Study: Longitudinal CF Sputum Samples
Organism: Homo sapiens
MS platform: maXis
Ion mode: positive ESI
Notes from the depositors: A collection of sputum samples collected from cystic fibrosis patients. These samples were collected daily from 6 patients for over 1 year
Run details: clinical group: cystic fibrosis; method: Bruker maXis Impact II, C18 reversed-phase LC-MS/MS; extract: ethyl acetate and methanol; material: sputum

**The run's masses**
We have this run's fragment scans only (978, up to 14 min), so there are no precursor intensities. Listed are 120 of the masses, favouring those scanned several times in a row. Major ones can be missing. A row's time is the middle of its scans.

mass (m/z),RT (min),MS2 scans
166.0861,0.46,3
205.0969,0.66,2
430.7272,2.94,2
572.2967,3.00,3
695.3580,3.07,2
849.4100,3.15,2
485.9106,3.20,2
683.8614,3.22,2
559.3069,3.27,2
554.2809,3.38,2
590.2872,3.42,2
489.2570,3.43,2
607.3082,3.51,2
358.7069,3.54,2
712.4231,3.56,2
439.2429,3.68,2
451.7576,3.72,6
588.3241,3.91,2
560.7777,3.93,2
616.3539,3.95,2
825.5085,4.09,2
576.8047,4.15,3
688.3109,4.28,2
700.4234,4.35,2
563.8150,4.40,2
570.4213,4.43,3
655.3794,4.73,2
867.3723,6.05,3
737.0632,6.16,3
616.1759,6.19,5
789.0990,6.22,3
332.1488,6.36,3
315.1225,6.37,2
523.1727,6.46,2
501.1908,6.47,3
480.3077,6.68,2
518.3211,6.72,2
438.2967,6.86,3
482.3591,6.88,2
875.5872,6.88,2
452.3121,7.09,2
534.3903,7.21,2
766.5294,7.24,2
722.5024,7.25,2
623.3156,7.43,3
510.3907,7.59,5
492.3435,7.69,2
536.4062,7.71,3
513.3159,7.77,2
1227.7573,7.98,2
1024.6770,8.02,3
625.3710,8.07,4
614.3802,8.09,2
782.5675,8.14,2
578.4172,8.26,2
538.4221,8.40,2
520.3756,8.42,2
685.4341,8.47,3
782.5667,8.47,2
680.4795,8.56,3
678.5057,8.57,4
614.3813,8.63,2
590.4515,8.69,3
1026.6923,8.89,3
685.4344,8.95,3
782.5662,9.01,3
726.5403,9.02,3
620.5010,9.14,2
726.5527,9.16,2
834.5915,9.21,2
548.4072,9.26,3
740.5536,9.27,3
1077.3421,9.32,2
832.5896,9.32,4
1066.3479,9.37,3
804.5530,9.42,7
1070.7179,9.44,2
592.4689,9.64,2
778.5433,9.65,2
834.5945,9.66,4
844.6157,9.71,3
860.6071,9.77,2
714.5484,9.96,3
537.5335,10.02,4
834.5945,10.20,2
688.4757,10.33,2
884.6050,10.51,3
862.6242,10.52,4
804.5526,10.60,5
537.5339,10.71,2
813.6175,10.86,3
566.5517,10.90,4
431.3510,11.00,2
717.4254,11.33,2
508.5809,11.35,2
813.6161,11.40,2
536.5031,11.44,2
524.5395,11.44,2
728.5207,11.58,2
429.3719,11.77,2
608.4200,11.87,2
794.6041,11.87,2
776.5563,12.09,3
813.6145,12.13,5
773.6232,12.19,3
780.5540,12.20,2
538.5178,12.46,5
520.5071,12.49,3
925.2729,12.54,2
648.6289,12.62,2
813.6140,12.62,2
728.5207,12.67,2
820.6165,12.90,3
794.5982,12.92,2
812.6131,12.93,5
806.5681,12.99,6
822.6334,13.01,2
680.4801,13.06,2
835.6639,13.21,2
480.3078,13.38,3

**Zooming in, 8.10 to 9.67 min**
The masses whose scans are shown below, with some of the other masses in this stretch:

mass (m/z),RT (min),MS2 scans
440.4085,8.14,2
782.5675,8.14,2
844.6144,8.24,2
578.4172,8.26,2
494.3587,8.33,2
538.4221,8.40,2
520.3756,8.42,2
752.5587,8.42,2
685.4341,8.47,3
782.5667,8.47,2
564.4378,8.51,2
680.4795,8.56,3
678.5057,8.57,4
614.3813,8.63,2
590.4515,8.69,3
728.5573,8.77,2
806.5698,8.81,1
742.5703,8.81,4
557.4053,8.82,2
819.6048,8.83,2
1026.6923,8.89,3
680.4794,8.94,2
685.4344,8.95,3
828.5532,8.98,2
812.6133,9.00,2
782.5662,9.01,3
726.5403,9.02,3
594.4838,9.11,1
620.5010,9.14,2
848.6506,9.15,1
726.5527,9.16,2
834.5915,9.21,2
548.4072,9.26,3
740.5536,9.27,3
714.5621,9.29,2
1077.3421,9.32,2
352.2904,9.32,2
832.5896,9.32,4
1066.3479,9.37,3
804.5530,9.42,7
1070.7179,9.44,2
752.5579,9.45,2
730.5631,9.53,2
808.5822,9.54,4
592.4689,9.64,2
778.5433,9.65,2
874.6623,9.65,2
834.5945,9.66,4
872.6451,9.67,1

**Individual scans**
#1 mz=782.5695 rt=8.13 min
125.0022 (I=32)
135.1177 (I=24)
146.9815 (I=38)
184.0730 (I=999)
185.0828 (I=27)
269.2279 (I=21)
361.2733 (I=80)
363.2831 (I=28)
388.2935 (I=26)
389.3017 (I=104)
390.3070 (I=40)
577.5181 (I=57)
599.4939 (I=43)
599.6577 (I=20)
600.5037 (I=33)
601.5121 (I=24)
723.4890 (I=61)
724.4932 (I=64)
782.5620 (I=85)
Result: Composition C42H82NNaO8P+; not identified further.
Fragment ions:
- 361.2733 = C23H37O3+
- 389.3017 = C23H42NaO3+
- 723.4890 = C39H73NaO8P+ (C3H9N lost)
- 782.5620 = precursor

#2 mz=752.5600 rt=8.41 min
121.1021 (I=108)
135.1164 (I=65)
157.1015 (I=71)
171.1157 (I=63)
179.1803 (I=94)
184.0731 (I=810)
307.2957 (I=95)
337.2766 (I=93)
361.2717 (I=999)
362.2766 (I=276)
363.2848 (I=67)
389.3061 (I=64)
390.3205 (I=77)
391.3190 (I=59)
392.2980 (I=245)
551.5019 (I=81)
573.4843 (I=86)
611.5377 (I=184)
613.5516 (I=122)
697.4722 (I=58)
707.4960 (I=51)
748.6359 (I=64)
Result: Composition C43H79NO7P+; not identified further. Class: Glycerophospholipids.
Fragment ions:
- 135.1164 = C10H15+
- 157.1015 = C12H13+
- 171.1157 = C13H15+
- 361.2717 = C23H37O3+
- 391.3190 = C25H43O3+
- 551.5019 = C35H67O4+
- 573.4843 = C37H65O4+
- 611.5377 = C41H71O3+
- 613.5516 = C41H73O3+

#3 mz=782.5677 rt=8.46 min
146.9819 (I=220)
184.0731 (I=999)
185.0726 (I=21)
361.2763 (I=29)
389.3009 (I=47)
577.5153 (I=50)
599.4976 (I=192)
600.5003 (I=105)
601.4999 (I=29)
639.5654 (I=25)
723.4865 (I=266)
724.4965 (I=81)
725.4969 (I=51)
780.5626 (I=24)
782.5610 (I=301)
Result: Composition C42H82NNaO8P+; not identified further. Class: Glycerophospholipids.
Fragment ions:
- 146.9819 = C2H5NaO4P+
- 389.3009 = C23H42NaO3+
- 599.4976 = C37H68NaO4+
- 782.5610 = precursor

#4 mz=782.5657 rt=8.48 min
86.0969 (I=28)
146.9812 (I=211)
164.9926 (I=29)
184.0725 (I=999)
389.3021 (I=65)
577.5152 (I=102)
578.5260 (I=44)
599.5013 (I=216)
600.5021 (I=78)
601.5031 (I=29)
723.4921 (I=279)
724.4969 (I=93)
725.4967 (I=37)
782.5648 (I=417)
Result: Composition C42H82NNaO8P+; not identified further. Class: Glycerophospholipids.
Fragment ions:
- 146.9812 = C2H5NaO4P+
- 389.3021 = C23H42NaO3+
- 723.4921 = C39H73NaO8P+ (C3H9N lost)

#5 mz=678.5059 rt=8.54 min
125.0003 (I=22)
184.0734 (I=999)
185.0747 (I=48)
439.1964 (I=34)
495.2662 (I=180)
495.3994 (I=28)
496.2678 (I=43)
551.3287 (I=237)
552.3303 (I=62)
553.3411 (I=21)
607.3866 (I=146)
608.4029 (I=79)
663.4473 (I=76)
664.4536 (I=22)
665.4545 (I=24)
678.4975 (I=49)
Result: Lipid: PC 28:0 (C36H72NO8P, [M+H]+). Sum composition; the individual chains are not resolved.

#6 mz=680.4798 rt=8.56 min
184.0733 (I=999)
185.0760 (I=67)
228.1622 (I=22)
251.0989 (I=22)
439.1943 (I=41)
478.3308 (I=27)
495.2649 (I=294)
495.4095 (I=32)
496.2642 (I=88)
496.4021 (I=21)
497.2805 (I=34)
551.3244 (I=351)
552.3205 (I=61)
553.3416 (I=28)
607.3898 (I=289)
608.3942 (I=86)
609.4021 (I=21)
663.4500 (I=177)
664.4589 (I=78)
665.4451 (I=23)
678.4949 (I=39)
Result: Composition C42H67NO4P+; not identified further.
Fragment ions:
- 495.2649 = C30H40O4P+
- 552.3205 = C33H47NO4P+
- 607.3898 = C38H56O4P+ (C4H11N lost)
- 663.4500 = C42H64O4P+ (NH3 lost)

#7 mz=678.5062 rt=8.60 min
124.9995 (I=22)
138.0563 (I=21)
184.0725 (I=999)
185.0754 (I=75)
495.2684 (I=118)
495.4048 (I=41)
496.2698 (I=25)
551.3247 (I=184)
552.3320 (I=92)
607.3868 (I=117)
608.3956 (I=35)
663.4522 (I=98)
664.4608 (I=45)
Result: Lipid: PC 28:0 (C36H72NO8P, [M+H]+).
Fragment ions:
- 495.4048 = C30H55O5+

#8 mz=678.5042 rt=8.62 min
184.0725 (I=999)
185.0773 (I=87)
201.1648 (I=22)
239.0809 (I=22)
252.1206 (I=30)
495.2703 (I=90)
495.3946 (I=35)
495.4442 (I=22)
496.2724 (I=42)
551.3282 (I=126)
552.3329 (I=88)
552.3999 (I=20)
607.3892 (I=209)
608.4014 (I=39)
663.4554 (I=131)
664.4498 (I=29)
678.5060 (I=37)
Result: [M+H]+ of PC 28:0, C36H72NO8P (rule-based lipid annotation).

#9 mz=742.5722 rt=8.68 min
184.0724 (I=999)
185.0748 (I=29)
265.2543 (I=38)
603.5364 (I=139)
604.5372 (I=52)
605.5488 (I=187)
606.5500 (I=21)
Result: Level 3: PC O-34:3 | C42H80NO7P | [M+H]+. Only the total of carbons and double bonds is known.
Fragment ions:
- 605.5488 = C39H73O4+

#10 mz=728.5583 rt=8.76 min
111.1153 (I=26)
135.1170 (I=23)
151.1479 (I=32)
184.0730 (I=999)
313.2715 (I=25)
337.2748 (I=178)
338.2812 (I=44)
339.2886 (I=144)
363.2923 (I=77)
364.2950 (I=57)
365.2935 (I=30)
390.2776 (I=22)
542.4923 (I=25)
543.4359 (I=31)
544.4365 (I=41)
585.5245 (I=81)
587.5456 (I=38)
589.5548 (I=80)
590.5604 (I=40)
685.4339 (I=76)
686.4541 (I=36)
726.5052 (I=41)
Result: Composition C41H79NO7P+; not identified further.
Fragment ions:
- 338.2812 = C17H41NO3P+
- 339.2886 = C21H39O3+
- 585.5245 = C39H69O3+
- 589.5548 = C39H73O3+

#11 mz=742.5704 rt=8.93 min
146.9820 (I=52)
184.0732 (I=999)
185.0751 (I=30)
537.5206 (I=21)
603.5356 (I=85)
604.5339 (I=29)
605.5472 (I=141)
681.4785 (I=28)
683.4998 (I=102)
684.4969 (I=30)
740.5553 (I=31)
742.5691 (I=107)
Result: Likely formula C42H80NO7P ([M+H]+, ion C42H81NO7P+). Class: Glycerophospholipids.
Fragment ions:
- 603.5356 = C39H71O4+
- 605.5472 = C39H73O4+
- 683.4998 = C39H72O7P+ (C3H9N lost)
- 742.5691 = precursor

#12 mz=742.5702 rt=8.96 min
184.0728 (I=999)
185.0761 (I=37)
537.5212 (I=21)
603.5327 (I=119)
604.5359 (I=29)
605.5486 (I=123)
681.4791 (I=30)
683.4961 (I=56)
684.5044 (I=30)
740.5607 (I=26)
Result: Likely formula C42H80NO7P ([M+H]+, ion C42H81NO7P+).
Fragment ions:
- 603.5327 = C39H71O4+
- 605.5486 = C39H73O4+

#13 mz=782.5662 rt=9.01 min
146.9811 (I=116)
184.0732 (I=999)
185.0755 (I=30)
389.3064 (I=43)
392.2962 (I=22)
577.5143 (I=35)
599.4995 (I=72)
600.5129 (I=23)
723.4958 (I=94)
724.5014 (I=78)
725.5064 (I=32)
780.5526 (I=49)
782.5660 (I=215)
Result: Composition C42H82NNaO8P+; not identified further. Class: Glycerophospholipids.
Fragment ions:
- 146.9811 = C2H5NaO4P+
- 782.5660 = precursor

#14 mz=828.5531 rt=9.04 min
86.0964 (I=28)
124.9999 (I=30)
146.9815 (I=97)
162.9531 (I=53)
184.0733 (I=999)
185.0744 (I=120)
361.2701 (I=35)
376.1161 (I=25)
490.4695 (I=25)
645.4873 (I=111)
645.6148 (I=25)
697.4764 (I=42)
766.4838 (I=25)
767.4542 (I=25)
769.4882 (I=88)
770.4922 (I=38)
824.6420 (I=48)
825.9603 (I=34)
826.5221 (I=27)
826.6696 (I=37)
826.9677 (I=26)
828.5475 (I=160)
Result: Lipid PC 40:9 (C48H78NO8P, [M+H]+); chains and positions are not fixed.
Fragment ions:
- 645.4873 = C43H65O4+
- 697.4764 = C39H70O8P+
- 828.5475 = precursor

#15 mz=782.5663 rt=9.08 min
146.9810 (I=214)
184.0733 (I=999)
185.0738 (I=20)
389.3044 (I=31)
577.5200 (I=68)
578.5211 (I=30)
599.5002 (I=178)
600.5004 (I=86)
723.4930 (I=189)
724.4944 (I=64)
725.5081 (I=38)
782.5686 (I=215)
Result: Composition C42H82NNaO8P+; not identified further.
Fragment ions:
- 146.9810 = C2H5NaO4P+
- 723.4930 = C39H73NaO8P+ (C3H9N lost)
- 782.5686 = precursor

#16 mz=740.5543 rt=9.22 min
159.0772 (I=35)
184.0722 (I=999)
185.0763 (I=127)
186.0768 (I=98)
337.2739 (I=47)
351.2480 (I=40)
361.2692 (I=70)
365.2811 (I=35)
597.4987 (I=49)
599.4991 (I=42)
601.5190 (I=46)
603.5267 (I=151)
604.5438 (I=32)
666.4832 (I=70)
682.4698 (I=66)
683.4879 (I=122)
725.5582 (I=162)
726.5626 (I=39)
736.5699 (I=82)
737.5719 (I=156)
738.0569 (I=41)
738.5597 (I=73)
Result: ether phosphatidylcholine; PC O-34:4; C42H78NO7P; [M+H]+.
Fragment ions:
- 337.2739 = C21H37O3+
- 597.4987 = C36H70O4P+
- 601.5190 = C39H69O4+
- 666.4832 = C38H69NO6P+ (C4H10O lost)
- 683.4879 = C38H70NO7P+•

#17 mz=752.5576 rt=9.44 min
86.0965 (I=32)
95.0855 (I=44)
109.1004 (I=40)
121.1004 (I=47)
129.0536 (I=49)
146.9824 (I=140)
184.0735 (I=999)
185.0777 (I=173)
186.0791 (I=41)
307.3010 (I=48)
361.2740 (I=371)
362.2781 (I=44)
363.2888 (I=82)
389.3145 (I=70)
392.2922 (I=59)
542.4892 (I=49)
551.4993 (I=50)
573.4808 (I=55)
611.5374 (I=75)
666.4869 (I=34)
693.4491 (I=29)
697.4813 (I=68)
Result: Composition C43H79NO7P+; not identified further. Class: Glycerophospholipids.
Fragment ions:
- 95.0855 = C7H11+
- 121.1004 = C9H13+
- 129.0536 = C6H9O3+
- 361.2740 = C23H37O3+
- 363.2888 = C23H39O3+
- 611.5374 = C41H71O3+

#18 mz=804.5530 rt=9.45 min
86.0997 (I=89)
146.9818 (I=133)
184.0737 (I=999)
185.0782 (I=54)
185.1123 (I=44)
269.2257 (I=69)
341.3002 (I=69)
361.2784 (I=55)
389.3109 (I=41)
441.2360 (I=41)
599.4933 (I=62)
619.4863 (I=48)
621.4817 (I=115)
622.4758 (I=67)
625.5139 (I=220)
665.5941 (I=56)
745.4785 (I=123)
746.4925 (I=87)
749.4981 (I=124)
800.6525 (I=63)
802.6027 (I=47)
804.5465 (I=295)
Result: Likely formula C46H78NO8P ([M+H]+, ion C46H79NO8P+). Class: Glycerophospholipids.
Fragment ions:
- 269.2257 = C20H29+
- 621.4817 = C34H70O7P+
- 745.4785 = C43H70O8P+ (C3H9N lost)
- 749.4981 = C42H72NO8P+•
- 804.5465 = precursor

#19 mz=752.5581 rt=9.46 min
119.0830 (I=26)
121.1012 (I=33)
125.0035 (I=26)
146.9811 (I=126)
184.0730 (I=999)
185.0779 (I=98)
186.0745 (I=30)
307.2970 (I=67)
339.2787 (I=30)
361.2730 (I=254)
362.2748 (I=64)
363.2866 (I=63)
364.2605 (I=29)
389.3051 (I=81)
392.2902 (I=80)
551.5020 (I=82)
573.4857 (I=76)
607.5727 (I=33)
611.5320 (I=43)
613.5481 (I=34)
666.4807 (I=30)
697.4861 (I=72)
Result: Composition C43H79NO7P+; not identified further.
Fragment ions:
- 361.2730 = C23H37O3+
- 389.3051 = C25H41O3+
- 392.2902 = C20H43NO4P+
- 551.5020 = C35H67O4+
- 573.4857 = C37H65O4+

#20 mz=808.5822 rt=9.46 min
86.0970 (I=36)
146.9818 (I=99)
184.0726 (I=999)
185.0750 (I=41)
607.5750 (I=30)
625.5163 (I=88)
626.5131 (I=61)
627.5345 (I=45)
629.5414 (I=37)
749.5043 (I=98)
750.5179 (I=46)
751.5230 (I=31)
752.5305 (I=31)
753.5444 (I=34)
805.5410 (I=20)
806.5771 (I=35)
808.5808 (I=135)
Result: Composition C44H84NNaO8P+; not identified further. Class: Glycerophospholipids. This ion alone may not settle the call.
Fragment ions:
- 146.9818 = C2H5NaO4P+
- 627.5345 = C41H71O4+
- 749.5043 = C41H75NaO8P+ (C3H9N lost)

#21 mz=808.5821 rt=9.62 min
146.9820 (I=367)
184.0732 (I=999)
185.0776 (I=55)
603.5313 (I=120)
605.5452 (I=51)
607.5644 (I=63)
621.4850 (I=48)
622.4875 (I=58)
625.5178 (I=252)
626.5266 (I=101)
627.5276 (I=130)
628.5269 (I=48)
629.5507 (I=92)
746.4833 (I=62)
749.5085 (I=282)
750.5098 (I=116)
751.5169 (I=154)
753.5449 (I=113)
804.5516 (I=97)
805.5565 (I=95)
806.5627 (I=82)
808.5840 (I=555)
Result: Composition C44H84NNaO8P+; not identified further. Class: Glycerophospholipids. This ion alone may not settle the call.
Fragment ions:
- 146.9820 = C2H5NaO4P+
- 605.5452 = C37H74NaO4+
- 629.5507 = C41H73O4+
- 749.5085 = C41H75NaO8P+ (C3H9N lost)
- 808.5840 = precursor

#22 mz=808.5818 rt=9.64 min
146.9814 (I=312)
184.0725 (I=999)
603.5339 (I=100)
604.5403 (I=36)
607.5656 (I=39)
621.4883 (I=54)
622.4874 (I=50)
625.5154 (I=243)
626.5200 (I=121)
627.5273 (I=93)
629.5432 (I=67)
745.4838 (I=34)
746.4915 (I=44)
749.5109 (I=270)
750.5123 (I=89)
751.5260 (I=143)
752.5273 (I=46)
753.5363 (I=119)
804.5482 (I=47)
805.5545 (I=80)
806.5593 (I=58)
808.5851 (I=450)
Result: Composition C44H84NNaO8P+; not identified further. Class: Glycerophospholipids. This ion alone may not settle the call.
Fragment ions:
- 146.9814 = C2H5NaO4P+
- 603.5339 = C39H71O4+
- 621.4883 = C41H65O4+
- 749.5109 = C41H75NaO8P+ (C3H9N lost)
- 753.5363 = C41H79NaO8P+ (C3H5N lost)
- 808.5851 = precursor

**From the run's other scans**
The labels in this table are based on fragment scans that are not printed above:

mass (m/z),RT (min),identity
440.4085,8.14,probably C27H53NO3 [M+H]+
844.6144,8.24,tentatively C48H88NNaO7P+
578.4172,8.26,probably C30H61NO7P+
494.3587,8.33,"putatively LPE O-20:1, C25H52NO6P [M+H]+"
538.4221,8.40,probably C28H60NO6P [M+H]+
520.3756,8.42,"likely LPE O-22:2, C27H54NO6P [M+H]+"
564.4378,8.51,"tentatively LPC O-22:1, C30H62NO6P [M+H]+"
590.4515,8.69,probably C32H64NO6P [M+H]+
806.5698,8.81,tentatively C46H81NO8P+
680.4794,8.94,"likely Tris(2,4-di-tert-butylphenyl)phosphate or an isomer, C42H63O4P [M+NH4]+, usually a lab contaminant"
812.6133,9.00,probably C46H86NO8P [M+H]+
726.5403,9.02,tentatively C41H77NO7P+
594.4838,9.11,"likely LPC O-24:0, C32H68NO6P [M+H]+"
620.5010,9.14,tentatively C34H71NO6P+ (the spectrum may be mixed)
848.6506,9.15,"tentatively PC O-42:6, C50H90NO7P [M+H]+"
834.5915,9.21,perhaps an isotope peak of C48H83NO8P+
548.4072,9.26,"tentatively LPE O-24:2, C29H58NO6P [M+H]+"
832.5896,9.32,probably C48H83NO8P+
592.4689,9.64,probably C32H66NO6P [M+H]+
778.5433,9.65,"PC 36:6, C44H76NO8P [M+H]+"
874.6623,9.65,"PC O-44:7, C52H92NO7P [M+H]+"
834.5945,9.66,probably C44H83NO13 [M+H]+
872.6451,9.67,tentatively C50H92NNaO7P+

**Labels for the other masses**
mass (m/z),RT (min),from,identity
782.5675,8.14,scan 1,C42H82NNaO8P+
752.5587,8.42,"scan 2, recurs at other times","C43H79NO7P+ (perhaps background, or a peak's tail)"
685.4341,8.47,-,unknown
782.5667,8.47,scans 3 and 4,C42H82NNaO8P+
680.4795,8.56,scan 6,C42H67NO4P+
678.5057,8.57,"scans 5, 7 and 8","PC 28:0, C36H72NO8P [M+H]+"
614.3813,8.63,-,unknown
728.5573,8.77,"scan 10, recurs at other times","C41H79NO7P+ (perhaps background, or a peak's tail)"
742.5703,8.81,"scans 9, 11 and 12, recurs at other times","PC O-34:3, C42H80NO7P [M+H]+ (perhaps background, or a peak's tail)"
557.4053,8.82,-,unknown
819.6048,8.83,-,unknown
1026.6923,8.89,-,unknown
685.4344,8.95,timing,"probably [M+Na]+ of the molecule that gives 680.4794 (likely Tris(2,4-di-tert-butylphenyl)phosphate or an isomer), usually a lab contaminant"
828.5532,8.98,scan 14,"PC 40:9, C48H78NO8P [M+H]+"
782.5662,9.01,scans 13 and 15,C42H82NNaO8P+
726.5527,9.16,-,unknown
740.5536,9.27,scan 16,"PC O-34:4, C42H78NO7P [M+H]+"
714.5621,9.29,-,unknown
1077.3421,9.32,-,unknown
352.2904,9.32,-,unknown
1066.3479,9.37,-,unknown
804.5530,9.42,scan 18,probably C46H78NO8P [M+H]+
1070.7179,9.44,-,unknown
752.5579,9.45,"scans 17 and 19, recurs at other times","C43H79NO7P+ (perhaps background, or a peak's tail)"
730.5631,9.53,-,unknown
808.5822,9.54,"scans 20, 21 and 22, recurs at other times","probably C44H84NNaO8P+ (perhaps background, or a peak's tail)"

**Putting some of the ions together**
- At 8.94 min, 2 masses probably come from one molecule, likely Tris(2,4-di-tert-butylphenyl)phosphate or an isomer (C42H63O4P), usually a lab contaminant: 680.4794 [M+NH4]+ and 685.4344 [M+Na]+.